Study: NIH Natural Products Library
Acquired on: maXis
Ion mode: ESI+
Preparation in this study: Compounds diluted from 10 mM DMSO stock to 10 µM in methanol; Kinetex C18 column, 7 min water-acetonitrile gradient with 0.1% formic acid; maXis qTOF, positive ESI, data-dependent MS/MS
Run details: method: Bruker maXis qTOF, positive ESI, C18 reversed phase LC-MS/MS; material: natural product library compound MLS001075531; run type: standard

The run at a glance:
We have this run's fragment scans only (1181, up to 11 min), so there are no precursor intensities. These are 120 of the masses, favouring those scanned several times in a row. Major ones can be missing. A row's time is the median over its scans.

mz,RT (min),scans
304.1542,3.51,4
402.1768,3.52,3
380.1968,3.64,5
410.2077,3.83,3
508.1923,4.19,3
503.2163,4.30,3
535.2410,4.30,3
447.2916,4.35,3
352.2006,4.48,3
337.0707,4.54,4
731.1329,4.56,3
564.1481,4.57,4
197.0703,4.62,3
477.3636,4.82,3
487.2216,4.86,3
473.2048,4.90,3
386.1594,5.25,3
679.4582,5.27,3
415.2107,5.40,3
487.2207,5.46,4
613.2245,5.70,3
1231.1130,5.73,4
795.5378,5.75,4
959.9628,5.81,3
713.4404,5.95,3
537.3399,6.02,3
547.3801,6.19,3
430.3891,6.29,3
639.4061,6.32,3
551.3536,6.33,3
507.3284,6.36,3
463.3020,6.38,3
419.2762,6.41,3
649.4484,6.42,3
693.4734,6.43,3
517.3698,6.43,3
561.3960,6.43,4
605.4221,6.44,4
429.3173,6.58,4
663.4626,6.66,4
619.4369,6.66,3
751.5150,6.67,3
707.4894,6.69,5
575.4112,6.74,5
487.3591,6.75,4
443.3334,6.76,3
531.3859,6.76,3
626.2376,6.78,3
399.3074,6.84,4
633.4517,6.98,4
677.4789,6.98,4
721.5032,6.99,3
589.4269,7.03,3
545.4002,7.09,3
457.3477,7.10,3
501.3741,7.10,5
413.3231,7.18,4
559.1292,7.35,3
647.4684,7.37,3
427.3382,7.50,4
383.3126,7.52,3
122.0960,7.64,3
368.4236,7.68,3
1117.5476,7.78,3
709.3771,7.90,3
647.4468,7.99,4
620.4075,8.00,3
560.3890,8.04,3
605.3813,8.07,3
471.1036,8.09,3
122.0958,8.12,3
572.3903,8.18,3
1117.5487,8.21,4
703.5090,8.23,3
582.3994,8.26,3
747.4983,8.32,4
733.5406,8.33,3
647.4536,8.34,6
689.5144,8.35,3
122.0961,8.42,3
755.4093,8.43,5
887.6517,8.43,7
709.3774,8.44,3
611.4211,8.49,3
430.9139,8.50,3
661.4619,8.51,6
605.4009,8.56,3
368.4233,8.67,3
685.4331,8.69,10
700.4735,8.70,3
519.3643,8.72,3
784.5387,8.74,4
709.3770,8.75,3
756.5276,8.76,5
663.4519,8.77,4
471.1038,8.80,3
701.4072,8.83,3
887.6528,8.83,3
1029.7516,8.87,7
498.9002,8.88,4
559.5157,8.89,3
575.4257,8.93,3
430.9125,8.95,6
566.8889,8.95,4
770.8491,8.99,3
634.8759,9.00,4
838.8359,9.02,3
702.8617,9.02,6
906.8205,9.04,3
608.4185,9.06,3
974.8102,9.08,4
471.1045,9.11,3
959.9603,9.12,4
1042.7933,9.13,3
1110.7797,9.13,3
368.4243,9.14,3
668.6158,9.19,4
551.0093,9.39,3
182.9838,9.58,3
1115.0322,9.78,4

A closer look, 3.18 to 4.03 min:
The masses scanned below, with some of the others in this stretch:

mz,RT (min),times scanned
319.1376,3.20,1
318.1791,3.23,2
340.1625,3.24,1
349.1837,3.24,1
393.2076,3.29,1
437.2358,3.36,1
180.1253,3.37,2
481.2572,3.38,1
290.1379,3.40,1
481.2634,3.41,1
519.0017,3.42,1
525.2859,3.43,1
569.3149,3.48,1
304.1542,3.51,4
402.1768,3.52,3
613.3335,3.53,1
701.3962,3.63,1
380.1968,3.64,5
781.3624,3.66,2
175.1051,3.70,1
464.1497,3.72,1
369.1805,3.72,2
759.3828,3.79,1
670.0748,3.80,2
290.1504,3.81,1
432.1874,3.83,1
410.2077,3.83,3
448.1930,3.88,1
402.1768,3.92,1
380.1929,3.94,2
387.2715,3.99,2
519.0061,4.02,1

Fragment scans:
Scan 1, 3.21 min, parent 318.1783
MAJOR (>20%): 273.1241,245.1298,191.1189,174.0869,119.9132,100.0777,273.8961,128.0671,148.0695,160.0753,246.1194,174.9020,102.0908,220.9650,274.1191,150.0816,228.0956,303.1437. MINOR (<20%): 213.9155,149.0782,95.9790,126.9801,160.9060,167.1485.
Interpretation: Neutral losses: C2H7N to 273.1241.

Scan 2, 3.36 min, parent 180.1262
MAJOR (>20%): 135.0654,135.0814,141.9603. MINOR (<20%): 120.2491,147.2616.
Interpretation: Best ion formula, uncertain: C6H19N3OP+. Some main peaks are unassigned, so the spectrum may be mixed.

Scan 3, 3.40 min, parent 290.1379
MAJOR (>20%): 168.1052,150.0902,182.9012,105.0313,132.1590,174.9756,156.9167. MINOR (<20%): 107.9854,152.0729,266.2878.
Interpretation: Peaks explained: 152.0729 C8H10NO2+, 150.0902 C9H12NO+. C16H20NO4+; most likely C16H19NO4 as [M+H]+. No structure assigned. Some main peaks are unassigned, so the spectrum may be mixed.

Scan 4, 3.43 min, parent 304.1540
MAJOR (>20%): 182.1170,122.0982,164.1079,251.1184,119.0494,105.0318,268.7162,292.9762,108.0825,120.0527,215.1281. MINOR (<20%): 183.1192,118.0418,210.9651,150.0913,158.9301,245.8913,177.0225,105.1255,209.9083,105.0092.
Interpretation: Peaks explained: 182.1170 C10H16NO2+, 164.1079 C10H14NO+, 122.0982 C8H12N+. Tentatively Cocaine, COC(=O)C1C(OC(=O)c2ccccc2)CC2CCC1N2C or a related isomer (C17H21NO4, [M+H]+). Class: Benzene and substituted derivatives.
Possible structures for C17H21NO4 [M+H]+ (probability): Cocaine, COC(=O)C1C(OC(=O)c2ccccc2)CC2CCC1N2C (0.44); CCOC(=O)C1C2CCC(CC1OC(=O)c1ccccc1)N2 (0.22); COC(=O)C1CC(OC(=O)c2ccccc2)C2CCC1N2C (0.06); none of these (0.28)

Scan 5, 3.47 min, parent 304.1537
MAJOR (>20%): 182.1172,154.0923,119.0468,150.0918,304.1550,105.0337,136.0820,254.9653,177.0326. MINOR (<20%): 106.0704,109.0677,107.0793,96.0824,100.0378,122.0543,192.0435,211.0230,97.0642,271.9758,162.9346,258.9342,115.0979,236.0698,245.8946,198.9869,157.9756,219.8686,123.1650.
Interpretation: Peaks explained: 182.1172 C10H16NO2+, 150.0918 C9H12NO+. Tentatively Cocaine, COC(=O)C1C(OC(=O)c2ccccc2)CC2CCC1N2C (C17H21NO4, [M+H]+). Some main peaks are unassigned, so the spectrum may be mixed.

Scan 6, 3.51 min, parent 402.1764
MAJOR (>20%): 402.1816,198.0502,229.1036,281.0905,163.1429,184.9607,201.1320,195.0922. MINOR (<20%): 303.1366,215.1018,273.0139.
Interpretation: The ion is C22H25N3NaO3+. Another ion of the same compound would help confirm this.

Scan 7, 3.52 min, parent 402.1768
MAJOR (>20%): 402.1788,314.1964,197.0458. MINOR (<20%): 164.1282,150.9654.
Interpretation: The ion is C22H25N3NaO3+. Another ion of the same compound would help confirm this.

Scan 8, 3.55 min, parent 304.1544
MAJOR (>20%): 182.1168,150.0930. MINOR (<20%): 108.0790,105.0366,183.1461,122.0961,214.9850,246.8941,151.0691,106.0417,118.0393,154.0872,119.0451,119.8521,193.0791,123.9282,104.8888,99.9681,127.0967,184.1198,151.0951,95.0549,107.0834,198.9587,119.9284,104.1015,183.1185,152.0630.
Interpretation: Peaks explained: 182.1168 C10H16NO2+, 150.0930 C9H12NO+. Tentatively Cocaine, COC(=O)C1C(OC(=O)c2ccccc2)CC2CCC1N2C or a related isomer (C17H21NO4, [M+H]+). Class: Benzene and substituted derivatives.
Possible structures for C17H21NO4 [M+H]+ (probability): Cocaine, COC(=O)C1C(OC(=O)c2ccccc2)CC2CCC1N2C (0.32); CCOC(=O)C1C2CCC(CC1OC(=O)c1ccccc1)N2 (0.24); COC(=O)C1CC(OC(=O)c2ccccc2)C2CCC1N2C (0.04); none of these (0.40)

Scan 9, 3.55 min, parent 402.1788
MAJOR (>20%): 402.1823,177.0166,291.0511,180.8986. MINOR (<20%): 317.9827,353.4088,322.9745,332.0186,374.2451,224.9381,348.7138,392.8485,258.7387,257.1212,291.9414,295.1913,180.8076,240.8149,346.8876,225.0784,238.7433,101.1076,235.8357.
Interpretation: The ion is C22H25N3NaO3+. Another ion of the same compound would help confirm this. Some main peaks are unassigned, so the spectrum may be mixed.

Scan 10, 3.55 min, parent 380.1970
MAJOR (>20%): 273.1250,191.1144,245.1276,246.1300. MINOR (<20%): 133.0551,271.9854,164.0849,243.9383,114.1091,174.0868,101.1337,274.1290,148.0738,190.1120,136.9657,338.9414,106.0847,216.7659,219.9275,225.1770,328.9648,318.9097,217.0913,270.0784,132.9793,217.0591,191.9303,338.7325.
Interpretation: Fragment formulas: 246.1300 C18H16N+, 245.1276 C14H17N2O2+. Likely O=C(CCC(=O)N1CC2CC(C1)c1cccc(=O)n1C2)NCc1ccccc1 or a close isomer (C22H25N3O3, [M+H]+). Class: Lupin alkaloids.
Possible structures for C22H25N3O3 [M+H]+ (probability): O=C(CCC(=O)N1CC2CC(C1)c1cccc(=O)n1C2)NCc1ccccc1 (0.43); Cc1ccc(NC(=O)CCC(=O)N2CC3CC(C2)c2cccc(=O)n2C3)cc1 (0.07); none of these (0.50)

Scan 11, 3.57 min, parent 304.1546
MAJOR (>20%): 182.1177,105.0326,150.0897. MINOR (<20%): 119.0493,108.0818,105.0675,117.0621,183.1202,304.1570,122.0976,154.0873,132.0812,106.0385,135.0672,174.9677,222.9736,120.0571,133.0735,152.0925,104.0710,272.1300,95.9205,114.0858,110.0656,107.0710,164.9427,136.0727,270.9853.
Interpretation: Assigned product ions: 182.1177 C10H16NO2+, 154.0873 C8H12NO2+, 122.0976 C8H12N+, 119.0493 C8H7O+, 108.0818 C7H10N+, 105.0326 C7H5O+. [M+H]+ of C17H21NO4, probably Cocaine, COC(=O)C1C(OC(=O)c2ccccc2)CC2CCC1N2C. Class: Benzene and substituted derivatives.
Possible structures for C17H21NO4 [M+H]+ (probability): Cocaine, COC(=O)C1C(OC(=O)c2ccccc2)CC2CCC1N2C (0.76); COC(=O)C1C2CC(CC1OC(=O)c1ccccc1)N(C)C2 (0.04); COC(=O)C1CC(OC(=O)c2ccccc2)C2CCC1N2C (0.03); none of these (0.17)

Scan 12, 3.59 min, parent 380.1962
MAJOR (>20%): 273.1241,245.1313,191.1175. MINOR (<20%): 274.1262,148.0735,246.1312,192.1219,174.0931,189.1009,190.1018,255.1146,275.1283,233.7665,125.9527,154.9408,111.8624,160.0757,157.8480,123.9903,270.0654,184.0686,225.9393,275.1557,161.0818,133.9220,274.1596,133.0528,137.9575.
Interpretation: Fragments: 273.1241 C15H17N2O3+, 191.1175 C11H15N2O+. C22H26N3O3+; most likely C22H25N3O3 as [M+H]+. No structure assigned. Class: Lupin alkaloids.
Possible structures for C22H25N3O3 [M+H]+ (probability): O=C(CCC(=O)N1CC2CC(C1)c1cccc(=O)n1C2)NCc1ccccc1 (0.11); none of these (0.89)

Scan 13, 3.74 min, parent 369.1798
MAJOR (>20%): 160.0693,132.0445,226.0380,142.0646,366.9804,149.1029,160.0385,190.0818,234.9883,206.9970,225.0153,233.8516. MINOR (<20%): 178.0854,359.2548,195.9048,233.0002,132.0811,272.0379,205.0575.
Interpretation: The ion is C21H25N2O4+. This scan alone may not settle the call. Some main peaks are unassigned, so the spectrum may be mixed.

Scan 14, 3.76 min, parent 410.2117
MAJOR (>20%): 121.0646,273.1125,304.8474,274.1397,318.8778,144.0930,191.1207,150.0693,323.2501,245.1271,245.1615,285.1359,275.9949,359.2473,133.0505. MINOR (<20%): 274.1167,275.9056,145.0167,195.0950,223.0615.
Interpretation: Best ion formula, uncertain: C23H28N3O4+. This scan alone may not settle the call.
Possible structures for C23H27N3O4 [M+H]+ (probability): COc1ccccc1CNC(=O)CCC(=O)N1CC2CC(C1)c1cccc(=O)n1C2 (0.13); COc1ccc(CNC(=O)CCC(=O)N2CC3CC(C2)c2cccc(=O)n2C3)cc1 (0.06); none of these (0.81)

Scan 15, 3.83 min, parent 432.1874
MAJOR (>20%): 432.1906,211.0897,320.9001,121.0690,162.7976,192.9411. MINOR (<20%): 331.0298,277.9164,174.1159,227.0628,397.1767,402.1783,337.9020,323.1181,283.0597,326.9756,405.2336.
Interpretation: Neutral losses: CH2O to 402.1783. Best ion formula, uncertain: C23H27N3NaO4+. Another ion of the same compound would help confirm this.

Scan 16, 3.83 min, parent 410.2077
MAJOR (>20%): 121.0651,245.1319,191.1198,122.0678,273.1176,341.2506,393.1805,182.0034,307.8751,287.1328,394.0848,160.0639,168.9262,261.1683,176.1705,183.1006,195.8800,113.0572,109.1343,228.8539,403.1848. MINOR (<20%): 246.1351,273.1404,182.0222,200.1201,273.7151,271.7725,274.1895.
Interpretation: Neutral losses: NH3 to 393.1805. Peaks explained: 393.1805 C23H25N2O4+, 191.1198 C11H15N2O+, 121.0651 C8H9O+. Tentatively COc1ccccc1CNC(=O)CCC(=O)N1CC2CC(C1)c1cccc(=O)n1C2 or a related isomer (C23H27N3O4, [M+H]+).
Possible structures for C23H27N3O4 [M+H]+ (probability): COc1ccccc1CNC(=O)CCC(=O)N1CC2CC(C1)c1cccc(=O)n1C2 (0.19); COc1ccc(CNC(=O)CCC(=O)N2CC3CC(C2)c2cccc(=O)n2C3)cc1 (0.08); none of these (0.73)

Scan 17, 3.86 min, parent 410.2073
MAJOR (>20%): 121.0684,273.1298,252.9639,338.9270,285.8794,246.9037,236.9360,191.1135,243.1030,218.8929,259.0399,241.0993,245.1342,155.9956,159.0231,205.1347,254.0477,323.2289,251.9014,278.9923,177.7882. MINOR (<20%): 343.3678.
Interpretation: Best ion formula, uncertain: C23H28N3O4+. This scan alone may not settle the call. Some main peaks are unassigned, so the spectrum may be mixed.

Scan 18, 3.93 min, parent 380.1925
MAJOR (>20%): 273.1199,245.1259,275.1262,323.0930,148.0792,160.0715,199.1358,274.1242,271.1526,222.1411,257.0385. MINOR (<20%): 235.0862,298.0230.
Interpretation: Peaks explained: 235.0862 C15H11N2O+, 160.0715 C5H10N3O3+. Best ion formula, uncertain: C22H26N3O3+. Some main peaks are unassigned, so the spectrum may be mixed.

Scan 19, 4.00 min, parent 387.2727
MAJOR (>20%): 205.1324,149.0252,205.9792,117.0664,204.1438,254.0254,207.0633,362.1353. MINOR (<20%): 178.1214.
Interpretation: The ion is C20H36N4NaO2+. This scan alone may not settle the call.

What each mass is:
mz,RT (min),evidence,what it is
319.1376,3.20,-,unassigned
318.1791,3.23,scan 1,unassigned
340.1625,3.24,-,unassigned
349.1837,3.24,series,"probably an ethoxylated polymer, one of a series with steps of C2H4O"
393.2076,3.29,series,"probably an ethoxylated polymer, one of a series with steps of C2H4O"
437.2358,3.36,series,"probably an ethoxylated polymer, one of a series with steps of C2H4O"
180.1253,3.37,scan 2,tentatively C6H19N3OP+ (the spectrum may be mixed)
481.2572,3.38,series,"probably an ethoxylated polymer, one of a series with steps of C2H4O"
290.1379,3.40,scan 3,probably C16H19NO4 [M+H]+ (the spectrum may be mixed)
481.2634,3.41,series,"probably an ethoxylated polymer, one of a series with steps of C2H4O"
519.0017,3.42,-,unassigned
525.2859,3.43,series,"probably an ethoxylated polymer, one of a series with steps of C2H4O"
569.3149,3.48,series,"probably an ethoxylated polymer, one of a series with steps of C2H4O"
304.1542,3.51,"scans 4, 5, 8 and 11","likely Cocaine, C17H21NO4 [M+H]+"
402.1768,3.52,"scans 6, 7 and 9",probably C22H25N3NaO3+
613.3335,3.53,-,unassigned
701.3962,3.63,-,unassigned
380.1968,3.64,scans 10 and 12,"likely O=C(CCC(=O)N1CC2CC(C1)c1cccc(=O)n1C2)NCc1ccccc1 or an isomer, C22H25N3O3 [M+H]+"
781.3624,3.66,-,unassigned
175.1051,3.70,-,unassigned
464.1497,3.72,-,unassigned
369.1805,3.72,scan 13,probably C21H25N2O4+ (the spectrum may be mixed)
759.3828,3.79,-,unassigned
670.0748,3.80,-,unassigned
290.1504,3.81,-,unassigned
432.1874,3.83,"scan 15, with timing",probably [M+Na]+ of the molecule that gives 410.2077 (C23H27N3O4)
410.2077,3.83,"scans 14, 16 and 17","tentatively COc1ccccc1CNC(=O)CCC(=O)N1CC2CC(C1)c1cccc(=O)n1C2 or an isomer, C23H27N3O4 [M+H]+"
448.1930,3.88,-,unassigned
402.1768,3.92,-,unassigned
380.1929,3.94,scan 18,tentatively C22H26N3O3+ (the spectrum may be mixed)
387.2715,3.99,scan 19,probably C20H36N4NaO2+
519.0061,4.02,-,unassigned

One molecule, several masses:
- At 3.83 min, 2 masses probably come from one molecule, tentatively COc1ccccc1CNC(=O)CCC(=O)N1CC2CC(C1)c1cccc(=O)n1C2 or an isomer (C23H27N3O4): 410.2077 [M+H]+ and 432.1874 [M+Na]+.